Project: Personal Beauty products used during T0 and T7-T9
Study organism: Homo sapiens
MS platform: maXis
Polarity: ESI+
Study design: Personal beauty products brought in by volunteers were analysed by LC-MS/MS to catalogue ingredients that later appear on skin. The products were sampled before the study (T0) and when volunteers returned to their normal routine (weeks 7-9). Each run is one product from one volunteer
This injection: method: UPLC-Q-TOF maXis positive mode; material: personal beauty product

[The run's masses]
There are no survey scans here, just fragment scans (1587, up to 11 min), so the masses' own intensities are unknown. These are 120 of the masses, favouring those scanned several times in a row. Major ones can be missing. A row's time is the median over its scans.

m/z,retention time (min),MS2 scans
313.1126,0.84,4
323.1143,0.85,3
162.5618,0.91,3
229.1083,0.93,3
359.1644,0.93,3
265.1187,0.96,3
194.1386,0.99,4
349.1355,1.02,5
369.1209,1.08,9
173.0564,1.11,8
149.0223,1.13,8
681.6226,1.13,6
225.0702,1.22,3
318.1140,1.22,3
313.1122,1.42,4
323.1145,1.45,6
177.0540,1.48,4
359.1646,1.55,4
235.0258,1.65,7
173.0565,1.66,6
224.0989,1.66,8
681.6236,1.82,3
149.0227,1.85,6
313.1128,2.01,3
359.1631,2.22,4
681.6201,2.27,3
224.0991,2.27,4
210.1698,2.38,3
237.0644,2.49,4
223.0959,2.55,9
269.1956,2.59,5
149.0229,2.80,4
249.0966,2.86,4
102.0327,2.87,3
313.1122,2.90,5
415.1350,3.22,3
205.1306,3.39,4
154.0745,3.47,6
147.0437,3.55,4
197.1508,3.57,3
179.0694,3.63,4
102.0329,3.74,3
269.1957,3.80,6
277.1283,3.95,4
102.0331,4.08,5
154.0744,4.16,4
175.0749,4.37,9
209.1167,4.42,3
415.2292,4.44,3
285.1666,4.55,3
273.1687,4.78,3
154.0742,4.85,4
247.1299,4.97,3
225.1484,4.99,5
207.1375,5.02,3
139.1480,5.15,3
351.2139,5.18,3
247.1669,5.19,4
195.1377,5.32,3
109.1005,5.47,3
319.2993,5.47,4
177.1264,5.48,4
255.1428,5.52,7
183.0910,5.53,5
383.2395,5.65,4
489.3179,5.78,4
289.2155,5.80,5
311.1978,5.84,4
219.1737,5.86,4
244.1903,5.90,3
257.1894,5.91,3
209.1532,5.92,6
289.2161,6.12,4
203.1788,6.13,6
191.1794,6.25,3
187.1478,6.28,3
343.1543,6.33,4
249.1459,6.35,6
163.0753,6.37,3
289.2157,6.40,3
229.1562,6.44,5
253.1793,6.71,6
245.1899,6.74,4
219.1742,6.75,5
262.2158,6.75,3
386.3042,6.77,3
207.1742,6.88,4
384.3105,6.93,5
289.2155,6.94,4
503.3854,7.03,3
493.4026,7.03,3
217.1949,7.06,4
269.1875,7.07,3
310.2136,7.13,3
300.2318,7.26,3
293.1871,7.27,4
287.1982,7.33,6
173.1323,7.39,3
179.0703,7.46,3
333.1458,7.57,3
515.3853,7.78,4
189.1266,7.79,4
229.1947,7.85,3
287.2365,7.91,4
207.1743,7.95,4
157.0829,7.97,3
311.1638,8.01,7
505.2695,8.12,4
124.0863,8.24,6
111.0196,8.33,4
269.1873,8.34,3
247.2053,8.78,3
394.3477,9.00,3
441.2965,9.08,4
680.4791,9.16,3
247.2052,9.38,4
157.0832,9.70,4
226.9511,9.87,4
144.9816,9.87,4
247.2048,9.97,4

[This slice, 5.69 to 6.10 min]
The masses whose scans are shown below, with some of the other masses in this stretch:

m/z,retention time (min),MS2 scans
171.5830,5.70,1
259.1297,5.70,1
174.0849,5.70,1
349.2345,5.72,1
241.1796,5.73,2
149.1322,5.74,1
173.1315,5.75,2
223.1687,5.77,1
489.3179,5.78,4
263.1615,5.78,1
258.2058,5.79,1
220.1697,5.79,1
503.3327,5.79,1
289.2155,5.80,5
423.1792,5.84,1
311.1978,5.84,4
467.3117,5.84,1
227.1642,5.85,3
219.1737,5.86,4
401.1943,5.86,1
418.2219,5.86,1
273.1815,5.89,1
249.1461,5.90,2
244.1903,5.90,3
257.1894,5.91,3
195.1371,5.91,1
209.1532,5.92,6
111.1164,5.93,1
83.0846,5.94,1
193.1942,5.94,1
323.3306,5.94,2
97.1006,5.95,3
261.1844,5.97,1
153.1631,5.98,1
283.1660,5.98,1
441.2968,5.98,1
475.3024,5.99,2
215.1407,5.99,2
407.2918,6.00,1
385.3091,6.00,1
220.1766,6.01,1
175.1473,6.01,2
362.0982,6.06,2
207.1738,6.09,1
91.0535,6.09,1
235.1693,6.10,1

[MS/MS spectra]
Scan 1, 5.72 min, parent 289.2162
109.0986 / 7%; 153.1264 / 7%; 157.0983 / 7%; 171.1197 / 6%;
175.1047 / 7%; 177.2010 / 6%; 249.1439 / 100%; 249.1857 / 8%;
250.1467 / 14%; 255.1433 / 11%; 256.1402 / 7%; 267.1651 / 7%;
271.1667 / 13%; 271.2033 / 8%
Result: Composition C19H29O2+; not identified further. This scan alone may not settle the call. Much of the strong signal is not assigned to this ion.

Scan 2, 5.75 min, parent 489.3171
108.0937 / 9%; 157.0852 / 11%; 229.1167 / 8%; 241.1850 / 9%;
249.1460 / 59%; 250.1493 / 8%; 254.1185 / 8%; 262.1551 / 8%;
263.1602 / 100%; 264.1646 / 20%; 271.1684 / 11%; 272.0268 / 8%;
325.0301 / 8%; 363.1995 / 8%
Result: Ion formula probably C27H46NaO6+. Another ion of the same compound would help confirm this.
Peaks: 157.0852 C8H13O3+; 263.1602 C14H24NaO3+; 271.1684 C16H24NaO2+

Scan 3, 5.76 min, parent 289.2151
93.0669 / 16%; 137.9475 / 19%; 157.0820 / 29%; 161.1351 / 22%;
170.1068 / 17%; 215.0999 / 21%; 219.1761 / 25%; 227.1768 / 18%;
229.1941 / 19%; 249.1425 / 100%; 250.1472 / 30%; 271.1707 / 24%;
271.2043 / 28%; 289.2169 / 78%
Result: Composition C19H29O2+; not identified further. This scan alone may not settle the call. Much of the strong signal is not assigned to this ion.

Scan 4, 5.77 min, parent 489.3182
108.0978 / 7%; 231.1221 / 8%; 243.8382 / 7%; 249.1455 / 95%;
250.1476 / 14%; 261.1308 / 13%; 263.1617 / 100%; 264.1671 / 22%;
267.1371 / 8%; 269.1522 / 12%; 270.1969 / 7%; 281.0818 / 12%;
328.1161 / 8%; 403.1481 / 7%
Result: C27H46NaO6+; most likely C27H46O6 as [M+Na]+. No structure assigned. Another ion of the same compound would help confirm this.
Peaks: 249.1455 C13H22NaO3+; 269.1522 C16H22NaO2+

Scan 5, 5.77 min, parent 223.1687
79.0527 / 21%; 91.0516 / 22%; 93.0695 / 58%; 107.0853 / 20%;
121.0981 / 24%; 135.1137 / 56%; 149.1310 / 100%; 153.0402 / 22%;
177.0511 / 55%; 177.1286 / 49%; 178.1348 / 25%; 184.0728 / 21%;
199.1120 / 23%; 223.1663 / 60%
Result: By mass alone: 107.0853 C8H11+. No confident formula. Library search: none.

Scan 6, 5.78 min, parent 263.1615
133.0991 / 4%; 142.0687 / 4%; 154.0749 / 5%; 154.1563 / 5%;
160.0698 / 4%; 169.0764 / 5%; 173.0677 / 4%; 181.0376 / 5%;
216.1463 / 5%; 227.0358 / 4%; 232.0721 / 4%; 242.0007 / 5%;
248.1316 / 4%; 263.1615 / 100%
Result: Composition C14H24NaO3+; not identified further. Another ion of the same compound would help confirm this.

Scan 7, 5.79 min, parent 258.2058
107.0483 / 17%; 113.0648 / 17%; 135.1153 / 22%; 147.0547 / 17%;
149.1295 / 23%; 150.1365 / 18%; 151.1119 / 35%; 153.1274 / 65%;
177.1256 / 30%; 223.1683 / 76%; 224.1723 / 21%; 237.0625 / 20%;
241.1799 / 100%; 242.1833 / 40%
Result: Ion formula probably C14H28NO3+. Much of the strong signal is not assigned to this ion.

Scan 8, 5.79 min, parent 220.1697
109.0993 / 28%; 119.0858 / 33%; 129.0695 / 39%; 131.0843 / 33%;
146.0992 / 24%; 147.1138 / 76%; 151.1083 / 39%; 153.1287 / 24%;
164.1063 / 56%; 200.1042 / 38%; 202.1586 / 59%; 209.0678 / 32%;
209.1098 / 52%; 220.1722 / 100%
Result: Precursor loses H2O to 202.1586, C4H8 to 164.1063. By mass alone: 119.0858 C9H11+. No confident formula. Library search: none.

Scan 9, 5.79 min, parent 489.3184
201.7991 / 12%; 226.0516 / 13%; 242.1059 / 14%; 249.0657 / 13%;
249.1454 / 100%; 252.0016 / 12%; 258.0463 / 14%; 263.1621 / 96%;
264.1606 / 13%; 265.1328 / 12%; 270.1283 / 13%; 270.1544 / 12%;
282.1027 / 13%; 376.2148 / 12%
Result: C27H46NaO6+; most likely C27H46O6 as [M+Na]+. No structure assigned. Another ion of the same compound would help confirm this.
Peaks: 249.1454 C13H22NaO3+

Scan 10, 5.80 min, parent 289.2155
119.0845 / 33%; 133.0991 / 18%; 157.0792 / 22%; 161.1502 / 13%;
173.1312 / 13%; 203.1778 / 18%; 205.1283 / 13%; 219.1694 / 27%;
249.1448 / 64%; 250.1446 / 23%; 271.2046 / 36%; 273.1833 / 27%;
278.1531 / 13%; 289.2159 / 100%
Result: Ion formula probably C19H29O2+. Much of the strong signal is not assigned to this ion.

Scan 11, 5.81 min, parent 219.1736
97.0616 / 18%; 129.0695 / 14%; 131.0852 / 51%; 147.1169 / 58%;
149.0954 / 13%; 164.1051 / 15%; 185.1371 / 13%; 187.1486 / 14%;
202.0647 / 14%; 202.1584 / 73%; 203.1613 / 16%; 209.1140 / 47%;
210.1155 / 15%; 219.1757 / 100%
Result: Composition C15H23O+; not identified further. This scan alone may not settle the call. Much of the strong signal is not assigned to this ion.

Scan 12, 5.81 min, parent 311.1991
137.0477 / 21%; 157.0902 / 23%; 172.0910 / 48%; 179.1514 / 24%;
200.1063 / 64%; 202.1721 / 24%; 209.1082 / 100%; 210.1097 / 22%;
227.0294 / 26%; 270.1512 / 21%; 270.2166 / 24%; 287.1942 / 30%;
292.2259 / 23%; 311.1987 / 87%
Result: Composition C19H28NaO2+; not identified further. Another ion of the same compound would help confirm this. Much of the strong signal is not assigned to this ion.

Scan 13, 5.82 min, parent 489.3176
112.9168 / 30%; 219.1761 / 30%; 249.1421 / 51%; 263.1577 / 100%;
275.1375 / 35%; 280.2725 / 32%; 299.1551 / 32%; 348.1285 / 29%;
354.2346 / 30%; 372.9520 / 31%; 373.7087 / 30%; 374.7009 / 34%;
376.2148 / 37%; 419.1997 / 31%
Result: Ion formula probably C27H46NaO6+. Another ion of the same compound would help confirm this. Much of the strong signal is not assigned to this ion.

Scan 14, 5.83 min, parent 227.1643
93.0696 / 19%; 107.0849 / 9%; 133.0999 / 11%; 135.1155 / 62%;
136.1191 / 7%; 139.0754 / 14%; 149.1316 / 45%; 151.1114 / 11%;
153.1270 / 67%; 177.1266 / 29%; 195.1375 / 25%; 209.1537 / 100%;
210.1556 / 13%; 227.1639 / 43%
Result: Composition C13H23O3+; not identified further.
Peaks: 93.0696 C7H9+; 107.0849 C8H11+; 133.0999 C10H13+; 135.1155 C10H15+ (C3H8O3 lost); 139.0754 C8H11O2+ (C5H12O lost); 149.1316 C11H17+ (C2H6O3 lost); 151.1114 C10H15O+ (C3H8O2 lost); 153.1270 C10H17O+ (C3H6O2 lost); 177.1266 C12H17O+; 195.1375 C12H19O2+ (CH4O lost); 209.1537 C13H21O2+ (H2O lost); 227.1639 precursor

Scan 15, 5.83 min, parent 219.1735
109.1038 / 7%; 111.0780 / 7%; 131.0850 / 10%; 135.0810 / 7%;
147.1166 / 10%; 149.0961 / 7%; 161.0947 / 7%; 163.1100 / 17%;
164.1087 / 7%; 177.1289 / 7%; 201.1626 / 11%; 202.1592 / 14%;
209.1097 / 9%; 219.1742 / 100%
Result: Composition C15H23O+; not identified further.

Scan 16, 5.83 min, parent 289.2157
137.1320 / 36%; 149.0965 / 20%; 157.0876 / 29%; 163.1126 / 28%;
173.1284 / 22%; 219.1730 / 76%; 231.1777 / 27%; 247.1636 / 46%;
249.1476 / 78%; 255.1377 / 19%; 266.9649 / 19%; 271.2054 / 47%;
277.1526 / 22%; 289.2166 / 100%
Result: Ion formula probably C19H29O2+. Much of the strong signal is not assigned to this ion.

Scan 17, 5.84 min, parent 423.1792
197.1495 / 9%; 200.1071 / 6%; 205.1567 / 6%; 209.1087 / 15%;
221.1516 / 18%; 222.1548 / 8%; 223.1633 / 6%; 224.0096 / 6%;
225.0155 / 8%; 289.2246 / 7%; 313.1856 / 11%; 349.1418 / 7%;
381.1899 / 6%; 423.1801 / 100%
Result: Ion formula probably C23H28NaO6+. Another ion of the same compound would help confirm this.

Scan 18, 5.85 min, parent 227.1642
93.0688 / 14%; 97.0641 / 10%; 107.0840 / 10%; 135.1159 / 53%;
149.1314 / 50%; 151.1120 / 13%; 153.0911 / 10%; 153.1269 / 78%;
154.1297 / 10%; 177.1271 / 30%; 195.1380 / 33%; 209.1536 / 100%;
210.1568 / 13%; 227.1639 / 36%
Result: Composition C13H23O3+; not identified further.
Peaks: 93.0688 C7H9+; 97.0641 C6H9O+; 107.0840 C8H11+; 135.1159 C10H15+ (C3H8O3 lost); 149.1314 C11H17+ (C2H6O3 lost); 151.1120 C10H15O+ (C3H8O2 lost); 153.0911 C9H13O2+ (C4H10O lost); 153.1269 C10H17O+ (C3H6O2 lost); 177.1271 C12H17O+; 195.1380 C12H19O2+ (CH4O lost); 209.1536 C13H21O2+ (H2O lost); 227.1639 precursor

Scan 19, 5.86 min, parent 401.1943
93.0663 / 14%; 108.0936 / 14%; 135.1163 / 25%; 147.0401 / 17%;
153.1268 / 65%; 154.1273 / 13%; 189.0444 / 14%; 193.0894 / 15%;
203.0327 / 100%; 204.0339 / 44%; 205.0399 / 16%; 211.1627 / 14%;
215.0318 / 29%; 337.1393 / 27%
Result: Ion formula probably C23H29O6+. Another ion of the same compound would help confirm this. Much of the strong signal is not assigned to this ion.

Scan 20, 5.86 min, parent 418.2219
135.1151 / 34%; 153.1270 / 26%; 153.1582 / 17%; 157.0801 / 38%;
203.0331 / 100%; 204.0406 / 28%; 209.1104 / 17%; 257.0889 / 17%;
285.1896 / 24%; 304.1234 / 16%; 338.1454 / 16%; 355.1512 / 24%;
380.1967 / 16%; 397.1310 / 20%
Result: Ion formula probably C23H32NO6+. Much of the strong signal is not assigned to this ion.

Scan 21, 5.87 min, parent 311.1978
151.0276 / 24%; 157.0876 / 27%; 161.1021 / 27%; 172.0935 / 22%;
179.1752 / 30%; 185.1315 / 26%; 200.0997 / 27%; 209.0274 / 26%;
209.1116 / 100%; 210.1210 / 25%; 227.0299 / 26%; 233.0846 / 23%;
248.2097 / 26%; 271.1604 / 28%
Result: Composition C19H28NaO2+; not identified further. Another ion of the same compound would help confirm this. Much of the strong signal is not assigned to this ion.

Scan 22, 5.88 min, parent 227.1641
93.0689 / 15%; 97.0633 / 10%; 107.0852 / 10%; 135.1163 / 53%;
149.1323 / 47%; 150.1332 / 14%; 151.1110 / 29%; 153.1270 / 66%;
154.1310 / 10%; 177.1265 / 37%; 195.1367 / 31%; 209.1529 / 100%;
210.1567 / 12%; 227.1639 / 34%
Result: Composition C13H23O3+; not identified further.
Peaks: 93.0689 C7H9+; 97.0633 C6H9O+; 107.0852 C8H11+; 135.1163 C10H15+ (C3H8O3 lost); 149.1323 C11H17+ (C2H6O3 lost); 151.1110 C10H15O+ (C3H8O2 lost); 153.1270 C10H17O+ (C3H6O2 lost); 177.1265 C12H17O+; 195.1367 C12H19O2+ (CH4O lost); 209.1529 C13H21O2+ (H2O lost); 227.1639 precursor

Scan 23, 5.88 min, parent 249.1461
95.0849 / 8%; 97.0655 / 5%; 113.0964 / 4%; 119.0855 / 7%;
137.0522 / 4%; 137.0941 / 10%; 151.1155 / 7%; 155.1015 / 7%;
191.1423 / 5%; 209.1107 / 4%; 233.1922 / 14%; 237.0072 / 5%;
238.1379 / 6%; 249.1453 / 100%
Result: Composition C13H22NaO3+; not identified further. Another ion of the same compound would help confirm this.

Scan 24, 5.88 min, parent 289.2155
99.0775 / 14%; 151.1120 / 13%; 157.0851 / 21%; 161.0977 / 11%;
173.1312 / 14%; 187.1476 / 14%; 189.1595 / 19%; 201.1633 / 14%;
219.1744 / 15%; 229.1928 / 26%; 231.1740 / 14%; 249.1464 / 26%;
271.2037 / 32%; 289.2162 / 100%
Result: Composition C19H29O2+; not identified further.

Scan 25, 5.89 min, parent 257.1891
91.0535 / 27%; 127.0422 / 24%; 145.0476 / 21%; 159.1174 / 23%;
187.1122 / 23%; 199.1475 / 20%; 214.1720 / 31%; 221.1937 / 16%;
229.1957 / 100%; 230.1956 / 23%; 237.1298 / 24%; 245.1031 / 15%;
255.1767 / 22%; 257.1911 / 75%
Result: Ion formula probably C18H25O+. This scan alone may not settle the call.

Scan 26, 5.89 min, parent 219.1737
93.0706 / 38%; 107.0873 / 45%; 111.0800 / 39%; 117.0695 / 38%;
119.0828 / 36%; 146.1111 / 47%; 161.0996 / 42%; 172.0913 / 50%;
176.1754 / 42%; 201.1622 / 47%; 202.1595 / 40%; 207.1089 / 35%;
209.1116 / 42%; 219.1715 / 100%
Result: Precursor loses H2O to 201.1622. By mass alone: 93.0706 C7H9+. No confident formula. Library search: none.

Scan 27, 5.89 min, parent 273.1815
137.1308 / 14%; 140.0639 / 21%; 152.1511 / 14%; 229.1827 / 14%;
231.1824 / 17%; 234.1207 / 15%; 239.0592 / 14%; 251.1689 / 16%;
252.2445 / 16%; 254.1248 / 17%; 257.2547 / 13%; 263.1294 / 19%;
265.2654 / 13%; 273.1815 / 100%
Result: Ion formula probably C16H26NaO2+. Another ion of the same compound would help confirm this. Much of the strong signal is not assigned to this ion.

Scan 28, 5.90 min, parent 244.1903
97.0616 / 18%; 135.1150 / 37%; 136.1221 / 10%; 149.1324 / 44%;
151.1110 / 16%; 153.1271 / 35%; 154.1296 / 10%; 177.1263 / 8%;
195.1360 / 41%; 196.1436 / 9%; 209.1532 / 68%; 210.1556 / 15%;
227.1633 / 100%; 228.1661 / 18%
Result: Composition C13H26NO3+; not identified further.
Peaks: 149.1324 C11H17+; 151.1110 C10H15O+; 153.1271 C10H17O+ (C3H9NO2 lost); 177.1263 C12H17O+; 195.1360 C12H19O2+; 209.1532 C13H21O2+ (H2O + NH3 lost); 227.1633 C13H23O3+ (NH3 lost)

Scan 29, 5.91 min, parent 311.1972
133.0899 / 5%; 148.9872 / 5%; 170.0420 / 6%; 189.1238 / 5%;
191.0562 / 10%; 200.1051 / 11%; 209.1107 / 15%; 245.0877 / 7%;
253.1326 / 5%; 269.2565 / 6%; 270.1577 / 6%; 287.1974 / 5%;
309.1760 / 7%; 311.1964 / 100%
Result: Composition C19H28NaO2+; not identified further. Another ion of the same compound would help confirm this.

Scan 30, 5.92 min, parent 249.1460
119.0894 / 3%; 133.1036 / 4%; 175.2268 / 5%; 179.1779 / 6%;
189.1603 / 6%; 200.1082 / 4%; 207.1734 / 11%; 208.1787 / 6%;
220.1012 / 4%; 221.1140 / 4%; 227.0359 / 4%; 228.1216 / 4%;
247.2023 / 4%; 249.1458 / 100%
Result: Precursor loses C2H4 to 221.1140. No confident formula. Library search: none.

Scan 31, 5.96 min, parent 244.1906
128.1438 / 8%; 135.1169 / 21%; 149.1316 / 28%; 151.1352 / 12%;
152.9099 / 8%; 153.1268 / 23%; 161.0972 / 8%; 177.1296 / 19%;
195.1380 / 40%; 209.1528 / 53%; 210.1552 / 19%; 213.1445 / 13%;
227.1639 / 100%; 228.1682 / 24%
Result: Composition C13H26NO3+; not identified further.
Peaks: 128.1438 C8H18N+; 135.1169 C10H15+; 149.1316 C11H17+; 153.1268 C10H17O+ (C3H9NO2 lost); 195.1380 C12H19O2+; 209.1528 C13H21O2+ (H2O + NH3 lost); 227.1639 C13H23O3+ (NH3 lost)
Chance of each structure for C13H22O3 [M+NH4]+: Methyl dihydrojasmonate, CCCCCC1C(=O)CCC1CC(=O)OC 24%; other 76%

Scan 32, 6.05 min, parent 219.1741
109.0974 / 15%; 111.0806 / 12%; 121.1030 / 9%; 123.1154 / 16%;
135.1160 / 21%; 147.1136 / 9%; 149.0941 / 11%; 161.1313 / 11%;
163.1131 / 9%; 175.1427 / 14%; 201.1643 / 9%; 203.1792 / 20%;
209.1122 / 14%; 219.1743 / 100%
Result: Composition C15H23O+; not identified further.

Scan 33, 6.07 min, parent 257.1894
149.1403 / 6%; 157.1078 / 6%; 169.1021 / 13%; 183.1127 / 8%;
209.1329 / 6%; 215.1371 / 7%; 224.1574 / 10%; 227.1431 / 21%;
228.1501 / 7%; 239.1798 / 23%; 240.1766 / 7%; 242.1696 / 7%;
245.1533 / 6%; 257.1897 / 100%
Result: Ion formula probably C18H25O+.

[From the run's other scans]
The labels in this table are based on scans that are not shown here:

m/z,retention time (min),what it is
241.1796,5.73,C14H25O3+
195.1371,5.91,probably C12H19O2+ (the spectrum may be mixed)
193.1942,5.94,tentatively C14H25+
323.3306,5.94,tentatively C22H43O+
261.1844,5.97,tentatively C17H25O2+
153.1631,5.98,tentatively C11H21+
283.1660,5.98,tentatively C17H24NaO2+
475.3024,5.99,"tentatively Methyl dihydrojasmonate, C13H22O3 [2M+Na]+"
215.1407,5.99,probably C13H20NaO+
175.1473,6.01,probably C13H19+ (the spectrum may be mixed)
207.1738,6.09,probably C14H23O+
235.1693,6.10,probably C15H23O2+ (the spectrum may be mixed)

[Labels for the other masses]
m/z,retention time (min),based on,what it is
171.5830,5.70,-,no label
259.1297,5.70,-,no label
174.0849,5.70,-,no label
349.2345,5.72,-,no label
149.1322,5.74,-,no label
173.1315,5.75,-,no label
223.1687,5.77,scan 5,no label
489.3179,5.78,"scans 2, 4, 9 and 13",probably C27H46O6 [M+Na]+
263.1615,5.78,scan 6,probably C14H24NaO3+
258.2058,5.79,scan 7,tentatively C14H28NO3+ (the spectrum may be mixed)
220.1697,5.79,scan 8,no label
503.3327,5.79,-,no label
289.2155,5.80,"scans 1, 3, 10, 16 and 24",probably C19H29O2+ (the spectrum may be mixed)
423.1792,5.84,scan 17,tentatively C23H28NaO6+
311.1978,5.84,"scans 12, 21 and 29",probably C19H28NaO2+ (the spectrum may be mixed)
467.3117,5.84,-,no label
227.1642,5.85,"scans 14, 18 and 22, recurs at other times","C13H23O3+ (perhaps background, or a peak's tail)"
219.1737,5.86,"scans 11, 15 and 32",probably C15H23O+ (the spectrum may be mixed)
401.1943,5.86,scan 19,tentatively C23H29O6+ (the spectrum may be mixed)
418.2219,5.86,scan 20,tentatively C23H32NO6+ (the spectrum may be mixed)
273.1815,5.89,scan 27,tentatively C16H26NaO2+ (the spectrum may be mixed)
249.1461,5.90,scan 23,probably C13H22NaO3+
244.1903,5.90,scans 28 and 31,C13H26NO3+
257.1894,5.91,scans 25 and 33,tentatively C18H25O+
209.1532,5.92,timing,probably [M+H-H2O]+ of the molecule that gives 475.3024 (tentatively Methyl dihydrojasmonate)
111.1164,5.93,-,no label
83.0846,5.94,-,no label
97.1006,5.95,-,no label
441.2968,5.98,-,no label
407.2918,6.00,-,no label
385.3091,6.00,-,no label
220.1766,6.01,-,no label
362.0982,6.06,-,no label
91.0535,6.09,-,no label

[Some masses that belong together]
- At 5.99 min, 2 masses probably come from one molecule, tentatively Methyl dihydrojasmonate (C13H22O3): 475.3024 [2M+Na]+ and 209.1532 [M+H-H2O]+.